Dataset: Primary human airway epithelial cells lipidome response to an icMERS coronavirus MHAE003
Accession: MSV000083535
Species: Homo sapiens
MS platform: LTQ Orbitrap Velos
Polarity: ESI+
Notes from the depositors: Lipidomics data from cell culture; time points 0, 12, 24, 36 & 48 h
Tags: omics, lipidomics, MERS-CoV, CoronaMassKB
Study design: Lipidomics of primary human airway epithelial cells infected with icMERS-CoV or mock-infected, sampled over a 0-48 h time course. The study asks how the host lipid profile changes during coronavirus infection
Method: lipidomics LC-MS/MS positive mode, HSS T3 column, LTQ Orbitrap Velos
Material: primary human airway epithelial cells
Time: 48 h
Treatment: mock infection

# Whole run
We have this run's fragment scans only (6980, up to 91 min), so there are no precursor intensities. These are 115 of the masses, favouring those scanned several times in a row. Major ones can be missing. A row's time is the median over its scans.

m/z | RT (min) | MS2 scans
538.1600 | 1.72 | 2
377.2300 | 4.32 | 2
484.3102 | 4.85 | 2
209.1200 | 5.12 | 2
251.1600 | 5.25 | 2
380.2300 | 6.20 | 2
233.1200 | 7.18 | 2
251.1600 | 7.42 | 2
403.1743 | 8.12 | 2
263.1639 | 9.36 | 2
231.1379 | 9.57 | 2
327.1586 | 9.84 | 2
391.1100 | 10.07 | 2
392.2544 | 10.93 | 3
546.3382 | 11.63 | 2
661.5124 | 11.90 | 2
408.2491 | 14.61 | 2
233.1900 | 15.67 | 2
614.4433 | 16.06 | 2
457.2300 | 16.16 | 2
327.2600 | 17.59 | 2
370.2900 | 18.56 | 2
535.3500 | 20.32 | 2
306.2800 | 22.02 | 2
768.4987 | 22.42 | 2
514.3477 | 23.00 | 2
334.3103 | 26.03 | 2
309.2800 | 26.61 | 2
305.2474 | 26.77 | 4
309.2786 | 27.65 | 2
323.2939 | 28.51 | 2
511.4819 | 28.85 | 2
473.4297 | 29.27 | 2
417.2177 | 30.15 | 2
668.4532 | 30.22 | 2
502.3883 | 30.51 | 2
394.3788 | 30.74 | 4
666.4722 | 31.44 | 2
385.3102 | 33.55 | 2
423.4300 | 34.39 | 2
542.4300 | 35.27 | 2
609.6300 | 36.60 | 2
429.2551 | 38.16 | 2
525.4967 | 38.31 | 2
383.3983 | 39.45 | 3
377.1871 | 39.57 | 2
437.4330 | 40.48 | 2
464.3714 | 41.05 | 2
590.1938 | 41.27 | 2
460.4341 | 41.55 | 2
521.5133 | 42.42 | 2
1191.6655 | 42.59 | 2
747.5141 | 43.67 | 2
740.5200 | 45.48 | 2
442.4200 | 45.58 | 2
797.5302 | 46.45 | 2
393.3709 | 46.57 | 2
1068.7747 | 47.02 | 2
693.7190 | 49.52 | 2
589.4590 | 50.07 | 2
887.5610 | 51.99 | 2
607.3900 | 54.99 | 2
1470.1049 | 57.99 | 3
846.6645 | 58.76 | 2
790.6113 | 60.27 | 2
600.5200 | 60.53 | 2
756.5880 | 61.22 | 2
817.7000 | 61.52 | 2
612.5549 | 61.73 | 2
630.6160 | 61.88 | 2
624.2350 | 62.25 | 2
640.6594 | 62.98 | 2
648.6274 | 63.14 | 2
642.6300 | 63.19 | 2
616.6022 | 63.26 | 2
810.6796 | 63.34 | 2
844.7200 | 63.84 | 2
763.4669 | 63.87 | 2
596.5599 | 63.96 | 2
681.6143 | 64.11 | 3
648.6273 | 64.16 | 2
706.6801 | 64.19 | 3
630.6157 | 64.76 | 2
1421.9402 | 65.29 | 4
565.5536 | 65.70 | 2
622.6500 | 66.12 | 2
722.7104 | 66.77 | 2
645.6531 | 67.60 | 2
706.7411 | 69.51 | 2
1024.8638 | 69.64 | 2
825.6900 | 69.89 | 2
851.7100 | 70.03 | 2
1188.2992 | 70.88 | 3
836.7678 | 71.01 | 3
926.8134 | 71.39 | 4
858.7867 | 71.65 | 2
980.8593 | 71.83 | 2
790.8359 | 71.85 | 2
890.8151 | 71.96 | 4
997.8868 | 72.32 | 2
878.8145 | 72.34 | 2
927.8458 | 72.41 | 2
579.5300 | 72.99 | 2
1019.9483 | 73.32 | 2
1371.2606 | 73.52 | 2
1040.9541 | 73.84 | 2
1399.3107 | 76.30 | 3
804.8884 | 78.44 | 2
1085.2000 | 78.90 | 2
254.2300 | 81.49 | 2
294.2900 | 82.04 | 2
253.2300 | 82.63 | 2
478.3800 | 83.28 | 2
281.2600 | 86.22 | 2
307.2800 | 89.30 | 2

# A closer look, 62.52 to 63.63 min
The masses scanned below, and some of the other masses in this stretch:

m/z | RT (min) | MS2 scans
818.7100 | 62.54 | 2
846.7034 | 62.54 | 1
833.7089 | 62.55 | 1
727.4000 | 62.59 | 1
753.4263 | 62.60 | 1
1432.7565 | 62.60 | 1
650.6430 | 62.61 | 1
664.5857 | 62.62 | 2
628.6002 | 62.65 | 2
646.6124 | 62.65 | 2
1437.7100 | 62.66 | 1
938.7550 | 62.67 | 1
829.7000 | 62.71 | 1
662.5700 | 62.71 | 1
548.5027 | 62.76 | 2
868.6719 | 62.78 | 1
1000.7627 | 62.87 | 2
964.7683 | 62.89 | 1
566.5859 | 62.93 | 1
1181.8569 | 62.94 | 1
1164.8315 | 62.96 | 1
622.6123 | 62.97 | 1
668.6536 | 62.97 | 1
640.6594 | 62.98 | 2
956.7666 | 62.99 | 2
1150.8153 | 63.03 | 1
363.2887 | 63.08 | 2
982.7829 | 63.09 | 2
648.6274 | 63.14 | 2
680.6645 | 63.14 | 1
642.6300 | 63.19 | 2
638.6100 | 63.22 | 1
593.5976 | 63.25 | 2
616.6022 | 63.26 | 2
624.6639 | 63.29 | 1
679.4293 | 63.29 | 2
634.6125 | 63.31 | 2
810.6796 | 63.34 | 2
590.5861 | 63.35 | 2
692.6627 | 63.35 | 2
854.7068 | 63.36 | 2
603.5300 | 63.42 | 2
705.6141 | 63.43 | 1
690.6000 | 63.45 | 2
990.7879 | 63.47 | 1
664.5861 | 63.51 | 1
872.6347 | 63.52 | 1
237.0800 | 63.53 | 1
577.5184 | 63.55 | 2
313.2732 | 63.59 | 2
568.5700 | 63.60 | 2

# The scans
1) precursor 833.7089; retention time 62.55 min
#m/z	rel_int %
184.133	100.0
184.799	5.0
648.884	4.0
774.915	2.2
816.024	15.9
C47H98N2O7P+; most likely C47H97N2O7P as [M+H]+. No structure assigned. A better scan would help confirm this.
Peak assignments: 184.133 C10H18NO2+

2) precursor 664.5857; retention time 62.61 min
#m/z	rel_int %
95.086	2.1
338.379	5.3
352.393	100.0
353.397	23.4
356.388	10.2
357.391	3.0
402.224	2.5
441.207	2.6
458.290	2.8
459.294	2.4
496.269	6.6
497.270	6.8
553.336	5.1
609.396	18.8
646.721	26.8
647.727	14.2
Ion formula probably C41H78NO5+. A better scan would help confirm this.
Peak assignments: 338.379 C23H48N+; 352.393 C24H50N+; 356.388 C23H50NO+

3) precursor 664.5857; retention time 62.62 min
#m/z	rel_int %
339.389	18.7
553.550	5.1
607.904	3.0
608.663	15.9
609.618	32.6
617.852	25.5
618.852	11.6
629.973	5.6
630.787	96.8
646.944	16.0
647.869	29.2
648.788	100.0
Ion formula probably C41H78NO5+. A better scan would help confirm this. Some main peaks are unassigned, so the spectrum may be mixed.

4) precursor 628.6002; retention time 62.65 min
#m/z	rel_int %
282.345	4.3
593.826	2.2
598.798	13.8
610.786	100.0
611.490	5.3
Composition C42H78NO2+; not identified further. A better scan would help confirm this. Some main peaks are unassigned, so the spectrum may be mixed.

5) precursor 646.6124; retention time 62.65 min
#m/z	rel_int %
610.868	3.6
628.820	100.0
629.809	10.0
Composition C42H80NO3+; not identified further. A better scan would help confirm this. Some main peaks are unassigned, so the spectrum may be mixed.

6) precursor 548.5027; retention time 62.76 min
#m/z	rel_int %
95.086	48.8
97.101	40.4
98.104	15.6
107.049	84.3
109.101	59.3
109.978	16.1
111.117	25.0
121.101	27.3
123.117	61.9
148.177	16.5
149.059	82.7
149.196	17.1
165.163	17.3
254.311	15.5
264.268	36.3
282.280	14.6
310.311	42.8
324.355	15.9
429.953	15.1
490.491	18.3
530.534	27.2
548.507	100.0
Likely inorganic or metal-containing ion. A better scan would help confirm this.

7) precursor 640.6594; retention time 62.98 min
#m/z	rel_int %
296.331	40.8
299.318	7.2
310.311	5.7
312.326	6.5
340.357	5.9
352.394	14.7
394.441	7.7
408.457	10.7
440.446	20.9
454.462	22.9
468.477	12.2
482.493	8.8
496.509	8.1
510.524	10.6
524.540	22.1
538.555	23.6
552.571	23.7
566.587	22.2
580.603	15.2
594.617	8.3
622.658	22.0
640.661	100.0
Candidate ion formulas, none certain: C41H86NO3+, score 0.34. Losses from the precursor: C2H6O to 594.617.

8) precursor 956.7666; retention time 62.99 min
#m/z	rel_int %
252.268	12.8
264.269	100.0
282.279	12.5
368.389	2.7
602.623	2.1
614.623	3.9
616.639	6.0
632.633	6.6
Ion formula probably C62H102NO6+. A better scan would help confirm this.
Peak assignments: 252.268 C17H34N+; 264.269 C18H34N+; 282.279 C18H36NO+; 616.639 C42H82NO+; 632.633 C42H82NO2+

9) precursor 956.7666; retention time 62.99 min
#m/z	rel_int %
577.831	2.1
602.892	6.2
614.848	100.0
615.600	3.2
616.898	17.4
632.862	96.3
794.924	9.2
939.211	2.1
Ion formula probably C62H102NO6+. Some main peaks are unassigned, so the spectrum may be mixed.

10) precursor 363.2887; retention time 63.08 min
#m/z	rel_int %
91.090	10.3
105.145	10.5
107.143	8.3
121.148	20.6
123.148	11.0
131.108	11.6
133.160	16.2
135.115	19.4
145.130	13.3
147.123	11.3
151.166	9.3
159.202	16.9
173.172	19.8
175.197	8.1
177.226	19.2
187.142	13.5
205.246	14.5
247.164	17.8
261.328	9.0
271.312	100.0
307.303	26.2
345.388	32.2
Composition C23H39O3+; not identified further. A better scan would help confirm this. Some main peaks are unassigned, so the spectrum may be mixed.

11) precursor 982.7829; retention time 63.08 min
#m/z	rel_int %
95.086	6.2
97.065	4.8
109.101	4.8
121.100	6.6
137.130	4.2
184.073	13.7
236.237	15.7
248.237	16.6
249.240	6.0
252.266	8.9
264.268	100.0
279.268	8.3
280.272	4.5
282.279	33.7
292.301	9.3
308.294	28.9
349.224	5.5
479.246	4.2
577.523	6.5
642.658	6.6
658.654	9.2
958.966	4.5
Ion formula probably C64H104NO6+. A better scan would help confirm this.
Peak assignments: 95.086 C7H11+; 97.065 C6H9O+; 109.101 C8H13+; 121.100 C9H13+; 236.237 C16H30N+; 248.237 C17H30N+; 264.268 C18H34N+; 279.268 C19H35O+; 282.279 C18H36NO+; 292.301 C20H38N+; 308.294 C20H38NO+; 642.658 C44H84NO+; 658.654 C44H84NO2+

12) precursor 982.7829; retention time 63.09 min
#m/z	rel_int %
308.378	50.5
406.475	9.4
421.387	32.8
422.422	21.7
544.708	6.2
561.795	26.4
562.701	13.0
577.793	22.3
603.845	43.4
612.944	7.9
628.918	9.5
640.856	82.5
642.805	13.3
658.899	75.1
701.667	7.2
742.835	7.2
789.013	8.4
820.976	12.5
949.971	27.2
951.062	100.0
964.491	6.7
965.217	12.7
Ion formula probably C64H104NO6+. Some main peaks are unassigned, so the spectrum may be mixed.

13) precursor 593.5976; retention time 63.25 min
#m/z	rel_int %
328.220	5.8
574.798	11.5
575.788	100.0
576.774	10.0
Composition C38H77N2O2+; not identified further. A better scan would help confirm this.

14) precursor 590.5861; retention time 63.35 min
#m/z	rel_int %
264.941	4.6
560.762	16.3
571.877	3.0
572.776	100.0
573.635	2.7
Composition C39H76NO2+; not identified further. A better scan would help confirm this. Some main peaks are unassigned, so the spectrum may be mixed.

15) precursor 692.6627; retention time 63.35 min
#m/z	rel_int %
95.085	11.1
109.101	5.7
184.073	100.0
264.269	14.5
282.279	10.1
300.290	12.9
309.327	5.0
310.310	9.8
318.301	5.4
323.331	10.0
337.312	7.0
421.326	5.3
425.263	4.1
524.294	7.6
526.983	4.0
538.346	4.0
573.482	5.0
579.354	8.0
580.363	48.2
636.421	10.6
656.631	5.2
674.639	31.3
Likely inorganic or metal-containing ion. A better scan would help confirm this.

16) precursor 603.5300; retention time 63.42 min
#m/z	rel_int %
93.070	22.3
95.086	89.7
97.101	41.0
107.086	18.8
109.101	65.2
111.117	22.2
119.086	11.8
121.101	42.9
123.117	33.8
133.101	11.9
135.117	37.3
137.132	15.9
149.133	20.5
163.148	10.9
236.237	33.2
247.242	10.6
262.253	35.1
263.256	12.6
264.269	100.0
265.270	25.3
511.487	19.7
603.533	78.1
Composition C39H71O4+; not identified further. Likely class: Glycerolipids.
Peak assignments: 93.070 C7H9+; 95.086 C7H11+; 97.101 C7H13+; 107.086 C8H11+; 109.101 C8H13+; 111.117 C8H15+; 119.086 C9H11+; 121.101 C9H13+; 123.117 C9H15+; 133.101 C10H13+; 135.117 C10H15+; 137.132 C10H17+; 149.133 C11H17+; 163.148 C12H19+; 247.242 C18H31+; 511.487 C36H63O+ loss of C3H8O3; 603.533 C39H71O4+ precursor

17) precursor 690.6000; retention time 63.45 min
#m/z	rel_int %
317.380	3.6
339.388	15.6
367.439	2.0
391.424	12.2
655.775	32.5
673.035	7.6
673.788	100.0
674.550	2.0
Composition C43H80NO5+; not identified further. A better scan would help confirm this. Some main peaks are unassigned, so the spectrum may be mixed.

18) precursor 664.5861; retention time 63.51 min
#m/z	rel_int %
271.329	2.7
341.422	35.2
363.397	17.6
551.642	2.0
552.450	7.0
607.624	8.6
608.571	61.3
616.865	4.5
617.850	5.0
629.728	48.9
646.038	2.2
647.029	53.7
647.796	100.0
Ion formula probably C41H78NO5+. A better scan would help confirm this.

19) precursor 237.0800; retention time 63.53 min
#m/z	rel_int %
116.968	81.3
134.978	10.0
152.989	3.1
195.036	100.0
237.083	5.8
Likely inorganic or metal-containing ion.

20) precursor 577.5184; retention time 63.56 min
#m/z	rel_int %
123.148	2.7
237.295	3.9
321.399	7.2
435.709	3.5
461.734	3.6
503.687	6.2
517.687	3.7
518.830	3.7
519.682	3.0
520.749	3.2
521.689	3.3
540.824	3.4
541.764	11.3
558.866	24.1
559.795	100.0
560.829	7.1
Composition C37H69O4+; not identified further. A better scan would help confirm this.

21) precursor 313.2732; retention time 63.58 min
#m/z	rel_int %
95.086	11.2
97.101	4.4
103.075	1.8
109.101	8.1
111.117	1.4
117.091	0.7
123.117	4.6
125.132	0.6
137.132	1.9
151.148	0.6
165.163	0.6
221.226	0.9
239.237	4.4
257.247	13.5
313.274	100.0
Likely the lipid MG 16:0 (C19H38O4, [M+H-H2O]+).
Peak assignments: 95.086 C7H11+; 97.101 C7H13+; 103.075 C5H11O2+; 109.101 C8H13+; 111.117 C8H15+; 117.091 C6H13O2+; 123.117 C9H15+; 125.132 C9H17+; 137.132 C10H17+; 151.148 C11H19+; 165.163 C12H21+; 221.226 C16H29+ loss of C3H8O3; 239.237 C16H31O+ loss of C3H6O2; 257.247 C16H33O2+ loss of C3H4O; 313.274 C19H37O3+ precursor

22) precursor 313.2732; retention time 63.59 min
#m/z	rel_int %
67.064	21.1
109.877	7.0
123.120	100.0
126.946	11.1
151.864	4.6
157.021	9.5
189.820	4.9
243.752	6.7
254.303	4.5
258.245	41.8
Composition C19H37O3+; not identified further. A better scan would help confirm this. Some main peaks are unassigned, so the spectrum may be mixed.

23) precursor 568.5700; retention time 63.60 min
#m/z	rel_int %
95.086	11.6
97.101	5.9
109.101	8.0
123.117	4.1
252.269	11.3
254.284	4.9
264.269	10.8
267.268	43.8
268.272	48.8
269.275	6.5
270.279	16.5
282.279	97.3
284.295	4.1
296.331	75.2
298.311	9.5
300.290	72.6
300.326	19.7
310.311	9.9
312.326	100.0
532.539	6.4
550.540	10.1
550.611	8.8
Likely the lipid Cer 36:0;O2 (C36H73NO3, [M+H]+).
Peak assignments: 95.086 C7H11+; 97.101 C7H13+; 109.101 C8H13+; 123.117 C9H15+; 252.269 C17H34N+; 254.284 C17H36N+; 264.269 C18H34N+; 267.268 C18H35O+; 270.279 C17H36NO+; 282.279 C18H36NO+; 284.295 C18H38NO+; 296.331 C20H42N+; 298.311 C19H40NO+; 300.290 C18H38NO2+; 300.326 C19H42NO+; 310.311 C20H40NO+; 312.326 C20H42NO+

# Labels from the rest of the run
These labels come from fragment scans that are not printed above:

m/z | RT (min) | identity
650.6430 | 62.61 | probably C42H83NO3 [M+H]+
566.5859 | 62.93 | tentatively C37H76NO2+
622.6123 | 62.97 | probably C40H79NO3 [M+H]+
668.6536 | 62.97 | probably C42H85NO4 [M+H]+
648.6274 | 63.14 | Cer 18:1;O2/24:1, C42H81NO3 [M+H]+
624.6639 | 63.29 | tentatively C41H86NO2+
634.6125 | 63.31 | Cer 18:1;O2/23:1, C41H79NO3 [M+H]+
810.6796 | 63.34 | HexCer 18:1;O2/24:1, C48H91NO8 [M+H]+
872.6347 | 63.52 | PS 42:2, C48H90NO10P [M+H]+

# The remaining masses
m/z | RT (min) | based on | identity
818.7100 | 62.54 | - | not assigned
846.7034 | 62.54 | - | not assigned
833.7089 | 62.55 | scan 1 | probably C47H97N2O7P [M+H]+
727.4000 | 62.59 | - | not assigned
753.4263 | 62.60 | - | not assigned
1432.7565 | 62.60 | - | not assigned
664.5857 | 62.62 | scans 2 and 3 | tentatively C41H78NO5+
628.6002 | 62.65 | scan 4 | probably C42H78NO2+ (the spectrum may be mixed)
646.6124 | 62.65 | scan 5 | probably C42H80NO3+ (the spectrum may be mixed)
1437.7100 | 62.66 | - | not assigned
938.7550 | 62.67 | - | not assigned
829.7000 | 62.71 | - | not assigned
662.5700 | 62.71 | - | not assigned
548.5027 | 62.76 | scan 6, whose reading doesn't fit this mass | not assigned
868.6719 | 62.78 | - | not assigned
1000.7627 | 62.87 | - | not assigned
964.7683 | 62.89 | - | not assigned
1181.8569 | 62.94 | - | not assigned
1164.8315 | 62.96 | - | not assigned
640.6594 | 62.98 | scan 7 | not assigned
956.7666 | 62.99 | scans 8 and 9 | tentatively C62H102NO6+
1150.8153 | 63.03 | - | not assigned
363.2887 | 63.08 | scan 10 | probably C23H39O3+ (the spectrum may be mixed)
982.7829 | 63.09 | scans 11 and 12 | tentatively C64H104NO6+
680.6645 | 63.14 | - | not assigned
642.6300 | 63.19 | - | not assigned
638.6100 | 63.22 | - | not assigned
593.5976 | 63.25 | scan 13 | probably C38H77N2O2+
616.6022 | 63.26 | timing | probably [M+H-H2O]+ of the molecule that gives 634.6125 (Cer 18:1;O2/23:1)
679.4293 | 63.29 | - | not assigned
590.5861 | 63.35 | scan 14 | probably C39H76NO2+ (the spectrum may be mixed)
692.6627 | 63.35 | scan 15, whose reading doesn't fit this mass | not assigned
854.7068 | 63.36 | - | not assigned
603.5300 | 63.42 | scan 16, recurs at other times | C39H71O4+ (perhaps background, or a peak's tail)
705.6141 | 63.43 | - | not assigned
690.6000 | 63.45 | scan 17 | probably C43H80NO5+ (the spectrum may be mixed)
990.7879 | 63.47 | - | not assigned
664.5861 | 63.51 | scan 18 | tentatively C41H78NO5+
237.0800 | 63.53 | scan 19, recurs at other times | probably an inorganic or metal-containing ion (perhaps background, or a peak's tail)
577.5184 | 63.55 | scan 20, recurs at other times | probably C37H69O4+ (perhaps background, or a peak's tail)
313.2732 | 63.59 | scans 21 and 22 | likely MG 16:0, C19H38O4 [M+H-H2O]+
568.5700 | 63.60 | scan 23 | likely Cer 36:0;O2, C36H73NO3 [M+H]+

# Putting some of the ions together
- At 63.31 min, 2 masses probably come from one molecule, Cer 18:1;O2/23:1 (C41H79NO3): 634.6125 [M+H]+ and 616.6022 [M+H-H2O]+.